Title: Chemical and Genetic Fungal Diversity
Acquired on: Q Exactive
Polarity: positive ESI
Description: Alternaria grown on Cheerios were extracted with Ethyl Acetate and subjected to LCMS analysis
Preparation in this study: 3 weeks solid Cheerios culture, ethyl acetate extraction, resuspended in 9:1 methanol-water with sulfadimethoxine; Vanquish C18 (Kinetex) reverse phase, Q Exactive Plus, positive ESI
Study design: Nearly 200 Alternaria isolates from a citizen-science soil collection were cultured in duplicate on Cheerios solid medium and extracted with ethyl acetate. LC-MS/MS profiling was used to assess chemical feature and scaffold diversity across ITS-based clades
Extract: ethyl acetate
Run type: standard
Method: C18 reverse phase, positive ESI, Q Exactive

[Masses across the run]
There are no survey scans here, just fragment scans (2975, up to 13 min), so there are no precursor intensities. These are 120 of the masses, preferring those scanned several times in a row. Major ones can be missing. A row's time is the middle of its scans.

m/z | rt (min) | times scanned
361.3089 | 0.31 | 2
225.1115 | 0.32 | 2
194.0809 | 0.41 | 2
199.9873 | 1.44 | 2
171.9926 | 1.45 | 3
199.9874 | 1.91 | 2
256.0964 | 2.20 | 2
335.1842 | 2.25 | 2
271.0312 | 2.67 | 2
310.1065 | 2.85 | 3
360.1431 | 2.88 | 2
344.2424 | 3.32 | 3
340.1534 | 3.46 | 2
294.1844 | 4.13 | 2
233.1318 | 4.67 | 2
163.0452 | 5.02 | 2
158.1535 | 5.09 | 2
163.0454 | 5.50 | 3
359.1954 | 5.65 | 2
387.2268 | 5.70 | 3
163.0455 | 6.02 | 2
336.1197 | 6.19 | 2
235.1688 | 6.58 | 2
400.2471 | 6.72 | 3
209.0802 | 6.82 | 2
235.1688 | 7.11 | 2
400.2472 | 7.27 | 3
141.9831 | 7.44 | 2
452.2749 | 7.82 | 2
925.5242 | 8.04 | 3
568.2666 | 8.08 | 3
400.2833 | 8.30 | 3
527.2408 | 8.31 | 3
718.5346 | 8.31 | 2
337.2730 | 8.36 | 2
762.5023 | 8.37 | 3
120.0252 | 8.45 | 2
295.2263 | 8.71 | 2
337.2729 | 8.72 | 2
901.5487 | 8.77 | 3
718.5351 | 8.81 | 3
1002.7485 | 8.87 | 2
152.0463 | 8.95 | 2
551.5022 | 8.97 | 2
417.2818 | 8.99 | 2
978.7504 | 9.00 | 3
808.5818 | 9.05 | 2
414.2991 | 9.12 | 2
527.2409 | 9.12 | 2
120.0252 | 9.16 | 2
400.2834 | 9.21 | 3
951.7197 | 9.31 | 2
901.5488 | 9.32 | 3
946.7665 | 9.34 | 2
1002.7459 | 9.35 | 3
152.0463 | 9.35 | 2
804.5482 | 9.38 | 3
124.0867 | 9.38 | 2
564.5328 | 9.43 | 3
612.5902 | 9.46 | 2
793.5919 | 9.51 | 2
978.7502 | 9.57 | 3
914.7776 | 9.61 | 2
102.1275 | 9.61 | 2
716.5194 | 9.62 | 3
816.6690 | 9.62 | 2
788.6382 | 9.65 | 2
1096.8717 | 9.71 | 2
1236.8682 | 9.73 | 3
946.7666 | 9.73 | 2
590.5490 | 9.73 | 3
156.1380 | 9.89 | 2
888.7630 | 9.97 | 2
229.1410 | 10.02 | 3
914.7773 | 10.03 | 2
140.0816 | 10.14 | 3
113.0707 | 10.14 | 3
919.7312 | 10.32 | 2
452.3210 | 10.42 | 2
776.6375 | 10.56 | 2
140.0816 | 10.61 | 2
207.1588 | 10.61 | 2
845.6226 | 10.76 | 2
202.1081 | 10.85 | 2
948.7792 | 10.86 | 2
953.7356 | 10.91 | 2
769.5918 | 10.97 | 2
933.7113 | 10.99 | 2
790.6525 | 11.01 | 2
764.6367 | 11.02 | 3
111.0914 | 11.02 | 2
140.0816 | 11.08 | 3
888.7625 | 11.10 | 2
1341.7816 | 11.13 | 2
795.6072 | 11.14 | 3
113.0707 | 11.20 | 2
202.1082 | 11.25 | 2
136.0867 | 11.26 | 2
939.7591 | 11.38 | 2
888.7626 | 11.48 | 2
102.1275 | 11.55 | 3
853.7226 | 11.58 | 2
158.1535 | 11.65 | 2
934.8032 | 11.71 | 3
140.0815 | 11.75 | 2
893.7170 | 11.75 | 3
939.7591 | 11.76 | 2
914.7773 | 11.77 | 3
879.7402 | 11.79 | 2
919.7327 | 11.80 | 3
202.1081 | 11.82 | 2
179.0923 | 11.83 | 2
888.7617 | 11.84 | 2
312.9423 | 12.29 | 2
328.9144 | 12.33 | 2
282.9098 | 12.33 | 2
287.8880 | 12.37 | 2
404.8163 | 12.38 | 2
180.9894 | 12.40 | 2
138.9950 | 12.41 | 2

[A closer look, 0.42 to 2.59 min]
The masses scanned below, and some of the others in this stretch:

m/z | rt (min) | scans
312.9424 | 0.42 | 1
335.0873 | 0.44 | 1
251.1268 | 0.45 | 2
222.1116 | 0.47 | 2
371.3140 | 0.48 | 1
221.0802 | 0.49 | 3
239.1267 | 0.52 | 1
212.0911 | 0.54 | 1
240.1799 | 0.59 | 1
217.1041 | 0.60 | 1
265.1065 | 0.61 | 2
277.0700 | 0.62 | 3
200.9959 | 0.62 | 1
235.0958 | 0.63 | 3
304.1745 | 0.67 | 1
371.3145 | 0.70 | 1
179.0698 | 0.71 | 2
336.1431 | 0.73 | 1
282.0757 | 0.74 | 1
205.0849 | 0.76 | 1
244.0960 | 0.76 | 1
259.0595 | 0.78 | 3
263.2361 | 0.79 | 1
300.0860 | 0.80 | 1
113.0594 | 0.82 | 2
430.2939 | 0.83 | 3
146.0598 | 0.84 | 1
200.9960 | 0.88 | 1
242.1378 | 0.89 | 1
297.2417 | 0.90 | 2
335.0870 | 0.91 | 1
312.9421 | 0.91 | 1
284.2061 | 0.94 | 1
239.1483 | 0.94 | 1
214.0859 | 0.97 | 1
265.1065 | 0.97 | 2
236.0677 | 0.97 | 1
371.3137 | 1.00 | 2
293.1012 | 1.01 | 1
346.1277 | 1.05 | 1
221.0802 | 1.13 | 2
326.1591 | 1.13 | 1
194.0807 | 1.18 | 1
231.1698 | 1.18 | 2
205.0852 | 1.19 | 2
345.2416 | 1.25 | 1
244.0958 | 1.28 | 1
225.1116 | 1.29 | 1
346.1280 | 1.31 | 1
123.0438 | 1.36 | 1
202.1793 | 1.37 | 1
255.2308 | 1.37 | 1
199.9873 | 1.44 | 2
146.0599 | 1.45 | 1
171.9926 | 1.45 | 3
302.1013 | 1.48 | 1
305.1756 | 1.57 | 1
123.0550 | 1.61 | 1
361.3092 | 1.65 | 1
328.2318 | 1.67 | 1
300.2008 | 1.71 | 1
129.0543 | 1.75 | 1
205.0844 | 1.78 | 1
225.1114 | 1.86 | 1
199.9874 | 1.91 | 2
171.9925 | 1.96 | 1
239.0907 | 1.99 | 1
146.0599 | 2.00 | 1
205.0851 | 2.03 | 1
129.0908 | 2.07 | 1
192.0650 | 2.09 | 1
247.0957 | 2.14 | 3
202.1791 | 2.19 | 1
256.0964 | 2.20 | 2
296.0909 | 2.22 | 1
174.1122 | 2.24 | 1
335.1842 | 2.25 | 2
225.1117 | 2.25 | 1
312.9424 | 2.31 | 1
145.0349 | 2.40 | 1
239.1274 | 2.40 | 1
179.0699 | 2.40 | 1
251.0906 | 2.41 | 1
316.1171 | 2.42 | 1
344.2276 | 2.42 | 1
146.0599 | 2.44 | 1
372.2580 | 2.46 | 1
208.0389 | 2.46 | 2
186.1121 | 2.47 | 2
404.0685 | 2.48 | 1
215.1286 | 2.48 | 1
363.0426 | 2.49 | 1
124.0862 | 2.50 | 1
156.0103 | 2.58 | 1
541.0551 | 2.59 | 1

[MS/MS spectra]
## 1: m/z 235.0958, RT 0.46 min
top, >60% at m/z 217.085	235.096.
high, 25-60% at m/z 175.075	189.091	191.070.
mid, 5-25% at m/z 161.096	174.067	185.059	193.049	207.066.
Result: Likely formula C13H14O4 ([M+H]+, ion C13H15O4+). (p = 0.83).
Annotated peaks:
  161.096: C11H13O+ (C2H2O3 lost)
  174.067: C11H10O2+•
  175.075: C11H11O2+ (C2H4O2 lost)
  185.059: C12H9O2+
  189.091: C12H13O2+ (CH2O2 lost)
  191.070: C11H11O3+ (C2H4O lost)
  193.049: C10H9O4+ (C3H6 lost)
  217.085: C13H13O3+ (H2O lost)
  235.096: precursor

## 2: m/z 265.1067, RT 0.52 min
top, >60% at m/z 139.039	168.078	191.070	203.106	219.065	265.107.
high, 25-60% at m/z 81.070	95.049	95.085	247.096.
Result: The ion is C14H17O5+. (p = 1.00).
Annotated peaks:
  81.070: C6H9+ (C8H8O5 lost)
  95.049: C6H7O+ (C8H10O4 lost)
  95.085: C7H11+ (C7H6O5 lost)
  139.039: C7H7O3+ (C7H10O2 lost)
  168.078: C9H12O3+•
  191.070: C11H11O3+ (C3H6O2 lost)
  203.106: C13H15O2+ (CH2O3 lost)
  219.065: C12H11O4+ (C2H6O lost)
  247.096: C14H15O4+ (H2O lost)
  265.107: precursor

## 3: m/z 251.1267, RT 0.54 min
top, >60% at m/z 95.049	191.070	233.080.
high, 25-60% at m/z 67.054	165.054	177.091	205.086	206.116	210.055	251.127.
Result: Likely formula C14H18O4 ([M+H]+, ion C14H19O4+). (p = 0.94).
Annotated peaks:
  67.054: C5H7+ (C9H12O4 lost)
  95.049: C6H7O+ (C8H12O3 lost)
  165.054: C9H9O3+ (C5H10O lost)
  177.091: C11H13O2+ (C3H6O2 lost)
  191.070: C11H11O3+ (C3H8O lost)
  205.086: C12H13O3+ (C2H6O lost)
  251.127: precursor
Candidates for C14H18O4 [M+H]+, with the chance of each:
  CC=CC=CC(=O)CCC1(C)OC(O)=C(C)C1=O, p=0.15
  8,9-dihydro-12-hydroxysorbicillin, Cc1cc(C(=O)CCC=CCO)c(O)c(C)c1O, p=0.04
  none of these, p=0.81

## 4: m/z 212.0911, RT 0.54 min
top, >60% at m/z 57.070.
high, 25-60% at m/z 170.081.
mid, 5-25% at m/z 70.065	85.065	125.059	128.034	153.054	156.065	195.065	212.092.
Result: The ion is C10H14NO4+. (p = 1.00).
Annotated peaks:
  57.070: C4H9+ (C6H5NO4 lost)
  70.065: C4H8N+ (C6H6O4 lost)
  85.065: C5H9O+ (C5H5NO3 lost)
  125.059: C7H9O2+ (C3H5NO2 lost)
  128.034: C5H6NO3+ (C5H8O lost)
  153.054: C8H9O3+ (C2H5NO lost)
  156.065: C7H10NO3+ (C3H4O lost)
  170.081: C8H12NO3+ (C2H2O lost)
  195.065: C10H11O4+ (NH3 lost)
  212.092: precursor

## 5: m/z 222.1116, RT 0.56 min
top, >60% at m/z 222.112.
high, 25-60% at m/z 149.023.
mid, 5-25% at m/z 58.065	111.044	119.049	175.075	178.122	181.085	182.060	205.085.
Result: The ion is C12H16NO3+. (p = 1.00).
Annotated peaks:
  111.044: C6H7O2+ (C6H9NO lost)
  119.049: C8H7O+ (C4H9NO2 lost)
  149.023: C8H5O3+ (C4H11N lost)
  175.075: C11H11O2+ (CH5NO lost)
  178.122: C11H16NO+ (CO2 lost)
  181.085: C10H13O3+ (C2H3N lost)
  205.085: C12H13O3+ (NH3 lost)
  222.112: precursor

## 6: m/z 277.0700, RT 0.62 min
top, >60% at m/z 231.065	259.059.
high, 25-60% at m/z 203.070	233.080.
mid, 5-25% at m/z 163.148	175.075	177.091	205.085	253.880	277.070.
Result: Likely formula C14H12O6 ([M+H]+, ion C14H13O6+). (p = 0.96).
Annotated peaks:
  175.075: C11H11O2+ (C3H2O4 lost)
  177.091: C11H13O2+ (C3O4 lost)
  203.070: C12H11O3+ (C2H2O3 lost)
  205.085: C12H13O3+ (C2O3 lost)
  231.065: C13H11O4+ (CH2O2 lost)
  233.080: C13H13O4+ (CO2 lost)
  259.059: C14H11O5+ (H2O lost)
  277.070: precursor

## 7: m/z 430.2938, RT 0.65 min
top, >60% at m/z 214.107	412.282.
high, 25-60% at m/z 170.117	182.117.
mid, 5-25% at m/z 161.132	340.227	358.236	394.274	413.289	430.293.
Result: [M+H]+ of C26H39NO4; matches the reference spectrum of CCC(C)c1c(O)c(C(=O)C2C3C(C)CC(C)CC3C=CC2C2(C)OC2C)c(O)n1C.
Annotated peaks:
  161.132: C12H17+
  170.117: C9H16NO2+
  182.117: C10H16NO2+
  214.107: C10H16NO4+
  340.227: C22H30NO2+ (C4H10O2 lost)
  358.236: C22H32NO3+ (C4H8O lost)
  394.274: C26H36NO2+ (2 H2O lost)
  412.282: C26H38NO3+ (H2O lost)
  430.293: precursor

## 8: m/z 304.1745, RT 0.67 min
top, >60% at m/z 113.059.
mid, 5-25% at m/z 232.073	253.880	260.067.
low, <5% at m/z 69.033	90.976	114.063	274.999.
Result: Likely formula C14H22O6 ([M+NH4]+, ion C14H26NO6+). (p = 0.96). Likely class: Carboxylic acids and derivatives.
Annotated peaks:
  69.033: C4H5O+
  113.059: C6H9O2+ (C8H17NO4 lost)
Candidates for C14H22O6 [M+NH4]+, with the chance of each:
  C=C(C)C(=O)OCCOCCOCCOC(=O)C(=C)C, p=0.48
  none of these, p=0.52

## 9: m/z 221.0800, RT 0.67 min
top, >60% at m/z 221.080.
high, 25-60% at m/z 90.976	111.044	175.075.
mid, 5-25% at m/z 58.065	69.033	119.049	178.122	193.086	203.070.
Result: The ion is C12H13O4+. (p = 1.00).
Annotated peaks:
  69.033: C4H5O+ (C8H8O3 lost)
  111.044: C6H7O2+ (C6H6O2 lost)
  119.049: C8H7O+ (C4H6O3 lost)
  175.075: C11H11O2+ (CH2O2 lost)
  193.086: C11H13O3+ (CO lost)
  203.070: C12H11O3+ (H2O lost)
  221.080: precursor

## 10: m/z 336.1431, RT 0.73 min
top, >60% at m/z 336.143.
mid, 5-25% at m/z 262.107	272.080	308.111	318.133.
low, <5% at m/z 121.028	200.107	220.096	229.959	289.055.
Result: Likely formula C17H21NO6 ([M+H]+, ion C17H22NO6+). (p = 0.81).
Annotated peaks:
  121.028: C7H5O2+
  200.107: C13H14NO+ (C4H8O5 lost)
  220.096: C12H14NO3+ (C5H8O3 lost)
  262.107: C14H16NO4+ (C3H6O2 lost)
  308.111: C15H18NO6+ (C2H4 lost)
  318.133: C17H20NO5+ (H2O lost)
  336.143: precursor

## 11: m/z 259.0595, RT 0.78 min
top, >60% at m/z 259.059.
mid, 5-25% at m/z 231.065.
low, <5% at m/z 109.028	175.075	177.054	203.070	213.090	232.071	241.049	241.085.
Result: The ion is C14H11O5+. (p = 1.00).
Annotated peaks:
  109.028: C6H5O2+ (C8H6O3 lost)
  175.075: C11H11O2+ (C3O3 lost)
  177.054: C10H9O3+ (C4H2O2 lost)
  203.070: C12H11O3+ (C2O2 lost)
  231.065: C13H11O4+ (CO lost)
  241.049: C14H9O4+ (H2O lost)
  259.059: precursor

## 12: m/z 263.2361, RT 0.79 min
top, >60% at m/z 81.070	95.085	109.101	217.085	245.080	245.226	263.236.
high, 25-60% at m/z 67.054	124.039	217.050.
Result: The ion is C18H31O+. (p = 1.00).
Annotated peaks:
  67.054: C5H7+ (C13H24O lost)
  81.070: C6H9+ (C12H22O lost)
  95.085: C7H11+ (C11H20O lost)
  109.101: C8H13+ (C10H18O lost)
  245.226: C18H29+ (H2O lost)
  263.236: precursor

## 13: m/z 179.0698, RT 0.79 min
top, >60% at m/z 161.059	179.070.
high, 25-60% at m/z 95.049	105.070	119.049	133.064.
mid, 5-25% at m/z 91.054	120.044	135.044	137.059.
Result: Likely formula C10H10O3 ([M+H]+, ion C10H11O3+). (p = 0.88).
Annotated peaks:
  91.054: C7H7+ (C3H4O3 lost)
  95.049: C6H7O+ (C4H4O2 lost)
  105.070: C8H9+ (C2H2O3 lost)
  119.049: C8H7O+ (C2H4O2 lost)
  133.064: C9H9O+ (CH2O2 lost)
  135.044: C8H7O2+ (C2H4O lost)
  137.059: C8H9O2+ (C2H2O lost)
  161.059: C10H9O2+ (H2O lost)
  179.070: precursor

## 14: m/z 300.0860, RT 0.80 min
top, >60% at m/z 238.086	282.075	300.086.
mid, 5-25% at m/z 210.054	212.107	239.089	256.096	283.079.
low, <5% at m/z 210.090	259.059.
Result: Likely formula C16H13NO5 ([M+H]+, ion C16H14NO5+). (p = 0.91).
Annotated peaks:
  210.054: C13H8NO2+ (C3H6O3 lost)
  210.090: C14H12NO+ (C2H2O4 lost)
  212.107: C14H14NO+ (C2O4 lost)
  238.086: C15H12NO2+ (CH2O3 lost)
  256.096: C15H14NO3+ (CO2 lost)
  259.059: C14H11O5+ (C2H3N lost)
  282.075: C16H12NO4+ (H2O lost)
  300.086: precursor

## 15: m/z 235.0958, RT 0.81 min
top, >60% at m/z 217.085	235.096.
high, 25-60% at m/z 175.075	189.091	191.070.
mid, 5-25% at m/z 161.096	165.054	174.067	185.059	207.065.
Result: Likely formula C13H14O4 ([M+H]+, ion C13H15O4+). (p = 0.83).
Annotated peaks:
  161.096: C11H13O+ (C2H2O3 lost)
  165.054: C9H9O3+ (C4H6O lost)
  174.067: C11H10O2+•
  175.075: C11H11O2+ (C2H4O2 lost)
  185.059: C12H9O2+
  189.091: C12H13O2+ (CH2O2 lost)
  191.070: C11H11O3+ (C2H4O lost)
  207.065: C11H11O4+ (C2H4 lost)
  217.085: C13H13O3+ (H2O lost)
  235.096: precursor

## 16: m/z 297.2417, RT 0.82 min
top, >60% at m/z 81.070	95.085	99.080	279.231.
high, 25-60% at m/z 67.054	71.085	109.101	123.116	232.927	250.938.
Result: The ion is C18H33O3+. (p = 1.00).
Annotated peaks:
  67.054: C5H7+
  71.085: C5H11+
  81.070: C6H9+
  95.085: C7H11+
  99.080: C6H11O+ (C12H22O2 lost)
  109.101: C8H13+ (C10H20O3 lost)
  123.116: C9H15+ (C9H18O3 lost)
  279.231: C18H31O2+ (H2O lost)

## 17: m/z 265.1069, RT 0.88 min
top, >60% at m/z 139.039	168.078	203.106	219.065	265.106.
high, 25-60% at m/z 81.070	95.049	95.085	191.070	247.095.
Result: The ion is C14H17O5+. (p = 0.99).
Annotated peaks:
  81.070: C6H9+ (C8H8O5 lost)
  95.049: C6H7O+ (C8H10O4 lost)
  95.085: C7H11+ (C7H6O5 lost)
  139.039: C7H7O3+ (C7H10O2 lost)
  168.078: C9H12O3+•
  191.070: C11H11O3+ (C3H6O2 lost)
  203.106: C13H15O2+ (CH2O3 lost)
  219.065: C12H11O4+ (C2H6O lost)
  247.095: C14H15O4+ (H2O lost)
  265.106: precursor

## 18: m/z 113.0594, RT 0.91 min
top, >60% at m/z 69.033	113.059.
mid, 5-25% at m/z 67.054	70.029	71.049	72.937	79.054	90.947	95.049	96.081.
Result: The ion is C6H9O2+. (p = 1.00).
Annotated peaks:
  67.054: C5H7+ (CH2O2 lost)
  69.033: C4H5O+ (C2H4O lost)
  71.049: C4H7O+ (C2H2O lost)
  95.049: C6H7O+ (H2O lost)
  113.059: precursor
Candidates for C6H10O3 [M+H-H2O]+, with the chance of each:
  (Hydroxyethyl)methacrylate, C=C(C)C(=O)OCCO, p=0.14
  none of these, p=0.86

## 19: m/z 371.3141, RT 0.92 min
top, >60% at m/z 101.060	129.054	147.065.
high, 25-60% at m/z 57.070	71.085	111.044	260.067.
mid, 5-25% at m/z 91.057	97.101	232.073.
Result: [M+H]+ of C22H42O4. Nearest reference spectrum Di(2-ethylhexyl) adipate, CCCCC(CC)COC(=O)CCCCC(=O)OCC(CC)CCCC; the fit is partial, so an isomer is as likely.
Annotated peaks:
  57.070: C4H9+
  71.085: C5H11+
  101.060: C5H9O2+
  111.044: C6H7O2+
  129.054: C6H9O3+
  147.065: C6H11O4+

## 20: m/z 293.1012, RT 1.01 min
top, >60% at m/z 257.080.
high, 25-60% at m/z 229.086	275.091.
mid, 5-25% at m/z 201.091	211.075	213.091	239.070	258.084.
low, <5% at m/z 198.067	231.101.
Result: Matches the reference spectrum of Altenuene. Formula C15H16O6, ion [M+H]+, structure COc1cc(O)c2c(c1)C1=CC(O)C(O)CC1(C)OC2=O.
Annotated peaks:
  201.091: C13H13O2+ (C2H4O4 lost)
  211.075: C14H11O2+
  213.091: C14H13O2+ (CH4O4 lost)
  229.086: C14H13O3+ (CH2O2 + H2O lost)
  231.101: C14H15O3+ (CH2O3 lost)
  239.070: C15H11O3+ (3 H2O lost)
  257.080: C15H13O4+ (2 H2O lost)
  275.091: C15H15O5+ (H2O lost)

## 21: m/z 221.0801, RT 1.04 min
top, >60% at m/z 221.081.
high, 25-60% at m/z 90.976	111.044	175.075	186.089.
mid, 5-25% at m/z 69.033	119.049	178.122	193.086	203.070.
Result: The ion is C12H13O4+. (p = 1.00).
Annotated peaks:
  69.033: C4H5O+ (C8H8O3 lost)
  111.044: C6H7O2+ (C6H6O2 lost)
  119.049: C8H7O+ (C4H6O3 lost)
  175.075: C11H11O2+ (CH2O2 lost)
  193.086: C11H13O3+ (CO lost)
  203.070: C12H11O3+ (H2O lost)
  221.081: precursor

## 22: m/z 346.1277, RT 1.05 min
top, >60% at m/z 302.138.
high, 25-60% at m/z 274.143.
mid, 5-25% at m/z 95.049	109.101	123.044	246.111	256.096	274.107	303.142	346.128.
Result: The ion is C18H20NO6+. (p = 0.97).
Annotated peaks:
  95.049: C6H7O+
  109.101: C8H13+
  123.044: C7H7O2+
  246.111: C14H16NO3+ (C4H4O3 lost)
  256.096: C15H14NO3+ (C3H6O3 lost)
  274.107: C15H16NO4+ (C3H4O2 lost)
  274.143: C16H20NO3+ (C2O3 lost)
  302.138: C17H20NO4+ (CO2 lost)
  346.128: precursor

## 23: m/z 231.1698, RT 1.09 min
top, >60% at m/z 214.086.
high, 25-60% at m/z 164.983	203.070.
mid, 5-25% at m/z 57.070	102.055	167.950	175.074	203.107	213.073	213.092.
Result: The ion is C11H23N2O3+. This scan alone may not settle the call.

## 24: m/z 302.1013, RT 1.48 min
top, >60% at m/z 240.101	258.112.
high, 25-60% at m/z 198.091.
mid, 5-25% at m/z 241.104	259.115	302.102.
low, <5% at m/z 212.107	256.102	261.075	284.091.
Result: Ion formula probably C16H16NO5+. Another ion of the same compound would help confirm this. (p = 0.80).
Annotated peaks:
  198.091: C13H12NO+ (C3H4O4 lost)
  240.101: C15H14NO2+ (CH2O3 lost)
  258.112: C15H16NO3+ (CO2 lost)
  261.075: C14H13O5+ (C2H3N lost)
  302.102: precursor

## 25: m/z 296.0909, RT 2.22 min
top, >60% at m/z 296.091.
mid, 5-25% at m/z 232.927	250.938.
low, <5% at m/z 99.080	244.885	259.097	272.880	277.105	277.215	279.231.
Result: Fragments with one fitting formula: 99.080 C6H11O+.

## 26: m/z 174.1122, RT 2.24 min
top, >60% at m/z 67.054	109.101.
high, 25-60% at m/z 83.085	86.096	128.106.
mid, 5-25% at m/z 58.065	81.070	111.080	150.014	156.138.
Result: The ion is C8H16NO3+. (p = 0.99).
Annotated peaks:
  58.065: C3H8N+ (C5H8O3 lost)
  67.054: C5H7+ (C3H9NO3 lost)
  81.070: C6H9+ (C2H7NO3 lost)
  83.085: C6H11+ (C2H5NO3 lost)
  86.096: C5H12N+ (C3H4O3 lost)
  111.080: C7H11O+ (CH5NO2 lost)
  128.106: C7H14NO+ (CH2O2 lost)

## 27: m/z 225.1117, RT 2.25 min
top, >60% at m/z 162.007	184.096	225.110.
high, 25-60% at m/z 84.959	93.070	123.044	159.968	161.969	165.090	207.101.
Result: Ion formula probably C12H17O4+.

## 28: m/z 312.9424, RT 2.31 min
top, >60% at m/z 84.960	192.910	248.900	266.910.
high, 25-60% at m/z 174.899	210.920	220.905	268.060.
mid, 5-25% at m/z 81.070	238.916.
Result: Reads as inorganic or metal-containing ion. (p = 0.80)

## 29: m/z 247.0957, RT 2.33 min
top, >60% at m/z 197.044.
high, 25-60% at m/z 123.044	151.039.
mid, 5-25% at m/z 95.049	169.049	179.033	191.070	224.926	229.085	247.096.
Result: Likely formula C14H14O4 ([M+H]+, ion C14H15O4+).

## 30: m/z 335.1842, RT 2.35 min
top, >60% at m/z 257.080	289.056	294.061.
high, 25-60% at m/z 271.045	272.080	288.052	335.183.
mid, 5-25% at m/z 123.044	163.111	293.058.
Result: Fragments with one fitting formula: 163.111 C11H15O+, 123.044 C7H7O2+.

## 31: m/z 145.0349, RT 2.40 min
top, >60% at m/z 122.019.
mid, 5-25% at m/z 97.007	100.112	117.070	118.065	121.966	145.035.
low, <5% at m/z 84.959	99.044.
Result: No annotation.

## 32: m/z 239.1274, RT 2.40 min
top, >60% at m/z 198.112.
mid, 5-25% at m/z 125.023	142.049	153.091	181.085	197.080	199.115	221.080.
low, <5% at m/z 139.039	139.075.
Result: Likely formula C13H18O4 ([M+H]+, ion C13H19O4+). Some main peaks are unassigned, so the spectrum may be mixed.

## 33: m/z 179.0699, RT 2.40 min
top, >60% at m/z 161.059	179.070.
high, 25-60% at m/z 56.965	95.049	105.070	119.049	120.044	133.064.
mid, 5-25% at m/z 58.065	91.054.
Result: Likely formula C10H10O3 ([M+H]+, ion C10H11O3+). (p = 0.89).
Annotated peaks:
  91.054: C7H7+ (C3H4O3 lost)
  95.049: C6H7O+ (C4H4O2 lost)
  105.070: C8H9+ (C2H2O3 lost)
  119.049: C8H7O+ (C2H4O2 lost)
  133.064: C9H9O+ (CH2O2 lost)
  161.059: C10H9O2+ (H2O lost)
  179.070: precursor

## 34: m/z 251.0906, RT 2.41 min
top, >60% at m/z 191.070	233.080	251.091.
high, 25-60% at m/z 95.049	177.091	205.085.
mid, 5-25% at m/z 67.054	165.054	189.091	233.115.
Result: [M+H]+ of C13H14O5; a weak lead is Citrinin, CC1=C2C(=COC(C)C2C)C(=O)C(C(=O)O)=C1O or something close to it. (p = 0.61).
Annotated peaks:
  67.054: C5H7+ (C8H8O5 lost)
  95.049: C6H7O+ (C7H8O4 lost)
  165.054: C9H9O3+ (C4H6O2 lost)
  177.091: C11H13O2+ (C2H2O3 lost)
  189.091: C12H13O2+ (CH2O3 lost)
  191.070: C11H11O3+ (C2H4O2 lost)
  205.085: C12H13O3+ (CH2O2 lost)
  233.080: C13H13O4+ (H2O lost)
  251.091: precursor
Candidates for C13H14O5 [M+H]+, with the chance of each:
  Citrinin, CC1=C2C(=COC(C)C2C)C(=O)C(C(=O)O)=C1O, p=0.32
  none of these, p=0.68

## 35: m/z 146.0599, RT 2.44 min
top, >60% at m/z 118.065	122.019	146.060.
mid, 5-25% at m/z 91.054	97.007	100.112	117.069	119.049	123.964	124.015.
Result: Ion formula probably C9H8NO+.

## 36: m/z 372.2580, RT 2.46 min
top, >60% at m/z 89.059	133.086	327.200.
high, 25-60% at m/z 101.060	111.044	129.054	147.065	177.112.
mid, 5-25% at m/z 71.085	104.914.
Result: Likely formula C16H34O8 ([M+NH4]+, ion C16H38NO8+). This scan alone may not settle the call. (p = 0.88).
Annotated peaks:
  71.085: C5H11+
  89.059: C4H9O2+
  101.060: C5H9O2+
  111.044: C6H7O2+
  129.054: C6H9O3+
  133.086: C6H13O3+
  147.065: C6H11O4+
  177.112: C8H17O4+
  327.200: C14H31O8+ (C2H7N lost)
Candidates for C16H34O8 [M+NH4]+, with the chance of each:
  CCOCCOCCOCCOCCOCCOCCOCCO, p=0.16
  none of these, p=0.84

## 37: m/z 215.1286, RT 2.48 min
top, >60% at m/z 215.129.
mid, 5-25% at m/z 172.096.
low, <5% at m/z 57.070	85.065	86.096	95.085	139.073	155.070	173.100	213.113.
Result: Fragments with one fitting formula: 155.070 C8H11O3+, 95.085 C7H11+, 85.065 C5H9O+, 57.070 C4H9+.

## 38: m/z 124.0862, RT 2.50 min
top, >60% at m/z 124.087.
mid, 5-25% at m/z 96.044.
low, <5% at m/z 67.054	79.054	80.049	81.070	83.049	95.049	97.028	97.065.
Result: Likely formula C6H9N3 ([M+H]+, ion C6H10N3+).

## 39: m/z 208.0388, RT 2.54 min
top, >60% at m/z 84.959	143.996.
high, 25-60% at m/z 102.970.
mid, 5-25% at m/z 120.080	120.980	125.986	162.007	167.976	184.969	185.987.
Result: Likely calcium adduct ion: CaC7H10N3O2+. (p = 0.63)

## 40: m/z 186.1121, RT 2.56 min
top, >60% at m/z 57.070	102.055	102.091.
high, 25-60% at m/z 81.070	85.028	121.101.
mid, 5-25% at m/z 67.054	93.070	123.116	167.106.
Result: Likely formula C9H15NO3 ([M+H]+, ion C9H16NO3+). (p = 0.83).
Annotated peaks:
  57.070: C4H9+ (C5H7NO3 lost)
  67.054: C5H7+ (C4H9NO3 lost)
  81.070: C6H9+ (C3H7NO3 lost)
  85.028: C4H5O2+ (C5H11NO lost)
  93.070: C7H9+ (C2H7NO3 lost)
  102.055: C4H8NO2+ (C5H8O lost)
  102.091: C5H12NO+ (C4H4O2 lost)
Candidates for C9H15NO3 [M+H]+, with the chance of each:
  CC(=O)CC(=O)NC(=O)CC(C)C (in silico), p=0.07
  2-methyl-N-(3-oxobutanoyl)butanamide, CCC(C)C(=O)NC(=O)CC(C)=O, p=0.06
  N-(3-oxobutanoyl)pentanamide, CCCCC(=O)NC(=O)CC(C)=O, p=0.04
  none of these, p=0.83

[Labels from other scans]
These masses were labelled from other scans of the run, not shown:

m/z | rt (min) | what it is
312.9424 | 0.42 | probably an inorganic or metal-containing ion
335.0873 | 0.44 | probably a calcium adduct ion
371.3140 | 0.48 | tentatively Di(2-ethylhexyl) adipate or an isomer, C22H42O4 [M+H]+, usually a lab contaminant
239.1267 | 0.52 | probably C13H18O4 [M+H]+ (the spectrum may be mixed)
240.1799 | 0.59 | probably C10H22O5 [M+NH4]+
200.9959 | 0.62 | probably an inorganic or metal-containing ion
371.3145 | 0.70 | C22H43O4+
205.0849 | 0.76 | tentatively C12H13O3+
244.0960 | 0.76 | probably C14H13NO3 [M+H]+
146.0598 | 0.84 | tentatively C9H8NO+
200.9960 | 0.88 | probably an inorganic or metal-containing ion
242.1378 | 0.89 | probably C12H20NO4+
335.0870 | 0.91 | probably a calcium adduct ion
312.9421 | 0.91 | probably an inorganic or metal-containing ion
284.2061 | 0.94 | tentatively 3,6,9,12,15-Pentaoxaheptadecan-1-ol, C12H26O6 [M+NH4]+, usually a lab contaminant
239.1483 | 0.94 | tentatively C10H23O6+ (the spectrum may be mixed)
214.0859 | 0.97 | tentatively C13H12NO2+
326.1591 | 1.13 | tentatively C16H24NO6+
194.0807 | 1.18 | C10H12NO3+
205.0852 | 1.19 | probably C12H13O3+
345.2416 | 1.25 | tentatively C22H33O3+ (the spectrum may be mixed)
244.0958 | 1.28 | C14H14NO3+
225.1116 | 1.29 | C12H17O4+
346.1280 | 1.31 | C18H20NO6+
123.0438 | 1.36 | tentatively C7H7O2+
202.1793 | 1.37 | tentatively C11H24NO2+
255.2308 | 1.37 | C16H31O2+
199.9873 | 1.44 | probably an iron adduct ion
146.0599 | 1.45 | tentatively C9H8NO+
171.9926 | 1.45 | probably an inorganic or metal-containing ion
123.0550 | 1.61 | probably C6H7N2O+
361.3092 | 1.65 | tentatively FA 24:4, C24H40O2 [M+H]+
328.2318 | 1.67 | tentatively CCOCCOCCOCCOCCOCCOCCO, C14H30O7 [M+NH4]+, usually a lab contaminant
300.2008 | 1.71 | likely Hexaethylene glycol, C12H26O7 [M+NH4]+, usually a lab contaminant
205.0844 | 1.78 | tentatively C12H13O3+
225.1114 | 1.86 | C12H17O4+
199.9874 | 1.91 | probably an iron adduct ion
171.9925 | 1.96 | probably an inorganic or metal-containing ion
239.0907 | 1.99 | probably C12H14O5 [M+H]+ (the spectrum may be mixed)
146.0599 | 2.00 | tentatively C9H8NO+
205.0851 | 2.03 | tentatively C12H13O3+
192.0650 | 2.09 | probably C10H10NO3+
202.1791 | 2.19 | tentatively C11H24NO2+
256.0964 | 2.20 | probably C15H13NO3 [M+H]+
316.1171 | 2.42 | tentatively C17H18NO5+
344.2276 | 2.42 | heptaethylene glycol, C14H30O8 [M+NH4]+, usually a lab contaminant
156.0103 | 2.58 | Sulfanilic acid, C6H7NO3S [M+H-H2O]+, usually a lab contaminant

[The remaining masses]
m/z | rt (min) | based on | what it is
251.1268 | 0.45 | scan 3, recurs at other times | probably C14H18O4 [M+H]+ (perhaps background, or a peak's tail)
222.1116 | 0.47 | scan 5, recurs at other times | C12H16NO3+ (perhaps background, or a peak's tail)
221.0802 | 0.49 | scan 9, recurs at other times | C12H13O4+ (perhaps background, or a peak's tail)
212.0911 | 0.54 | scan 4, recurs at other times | C10H14NO4+ (perhaps background, or a peak's tail)
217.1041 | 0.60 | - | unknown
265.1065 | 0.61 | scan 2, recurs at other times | C14H17O5+ (perhaps background, or a peak's tail)
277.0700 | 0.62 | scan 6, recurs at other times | probably C14H12O6 [M+H]+ (perhaps background, or a peak's tail)
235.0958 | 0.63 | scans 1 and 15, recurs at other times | probably C13H14O4 [M+H]+ (perhaps background, or a peak's tail)
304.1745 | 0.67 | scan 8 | probably C14H22O6 [M+NH4]+
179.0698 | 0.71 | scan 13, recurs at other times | probably C10H10O3 [M+H]+ (perhaps background, or a peak's tail)
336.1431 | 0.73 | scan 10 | probably C17H21NO6 [M+H]+
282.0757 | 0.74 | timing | probably [M+H-H2O]+ of the molecule that gives 300.0860 (C16H13NO5)
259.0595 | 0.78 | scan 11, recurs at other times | C14H11O5+ (perhaps background, or a peak's tail)
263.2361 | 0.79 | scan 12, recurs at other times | C18H31O+ (perhaps background, or a peak's tail)
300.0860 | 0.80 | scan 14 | probably C16H13NO5 [M+H]+
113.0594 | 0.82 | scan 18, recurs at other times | C6H9O2+ (perhaps background, or a peak's tail)
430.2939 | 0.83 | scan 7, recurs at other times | putatively CCC(C)c1c(O)c(C(=O)C2C3C(C)CC(C)CC3C=CC2C2(C)OC2C)c(O)n1C, C26H39NO4 [M+H]+ (perhaps background, or a peak's tail)
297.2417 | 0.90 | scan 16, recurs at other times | C18H33O3+ (perhaps background, or a peak's tail)
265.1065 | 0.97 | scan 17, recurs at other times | C14H17O5+ (perhaps background, or a peak's tail)
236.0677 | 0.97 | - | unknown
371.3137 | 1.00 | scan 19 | tentatively Di(2-ethylhexyl) adipate or an isomer, C22H42O4 [M+H]+, usually a lab contaminant
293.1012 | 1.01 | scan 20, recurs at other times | putatively Altenuene, C15H16O6 [M+H]+ (perhaps background, or a peak's tail)
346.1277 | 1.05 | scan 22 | C18H20NO6+
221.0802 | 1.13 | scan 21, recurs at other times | C12H13O4+ (perhaps background, or a peak's tail)
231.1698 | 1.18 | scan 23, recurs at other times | probably C11H23N2O3+ (perhaps background, or a peak's tail)
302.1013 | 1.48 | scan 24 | tentatively C16H16NO5+
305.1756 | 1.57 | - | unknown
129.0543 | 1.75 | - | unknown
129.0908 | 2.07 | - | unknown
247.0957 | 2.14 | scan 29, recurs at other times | probably C14H14O4 [M+H]+ (perhaps background, or a peak's tail)
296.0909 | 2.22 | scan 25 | unknown
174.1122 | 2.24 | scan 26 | C8H16NO3+
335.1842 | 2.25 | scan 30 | unknown
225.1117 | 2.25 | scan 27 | tentatively C12H17O4+
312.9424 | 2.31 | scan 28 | probably an inorganic or metal-containing ion
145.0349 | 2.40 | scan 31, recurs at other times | unknown (perhaps background, or a peak's tail)
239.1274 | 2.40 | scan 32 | probably C13H18O4 [M+H]+ (the spectrum may be mixed)
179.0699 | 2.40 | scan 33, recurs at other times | probably C10H10O3 [M+H]+ (perhaps background, or a peak's tail)
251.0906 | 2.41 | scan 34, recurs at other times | tentatively Citrinin or an isomer, C13H14O5 [M+H]+ (perhaps background, or a peak's tail)
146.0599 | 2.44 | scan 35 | tentatively C9H8NO+
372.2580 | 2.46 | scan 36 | probably C16H34O8 [M+NH4]+
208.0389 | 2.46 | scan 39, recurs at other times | probably a calcium adduct ion (perhaps background, or a peak's tail)
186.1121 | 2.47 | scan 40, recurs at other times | probably C9H15NO3 [M+H]+ (perhaps background, or a peak's tail)
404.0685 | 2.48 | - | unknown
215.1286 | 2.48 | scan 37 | unknown
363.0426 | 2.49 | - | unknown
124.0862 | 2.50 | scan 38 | probably C6H9N3 [M+H]+
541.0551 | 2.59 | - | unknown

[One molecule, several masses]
- At 0.80 min, 2 masses probably come from one molecule, C16H13NO5: 300.0860 [M+H]+ and 282.0757 [M+H-H2O]+.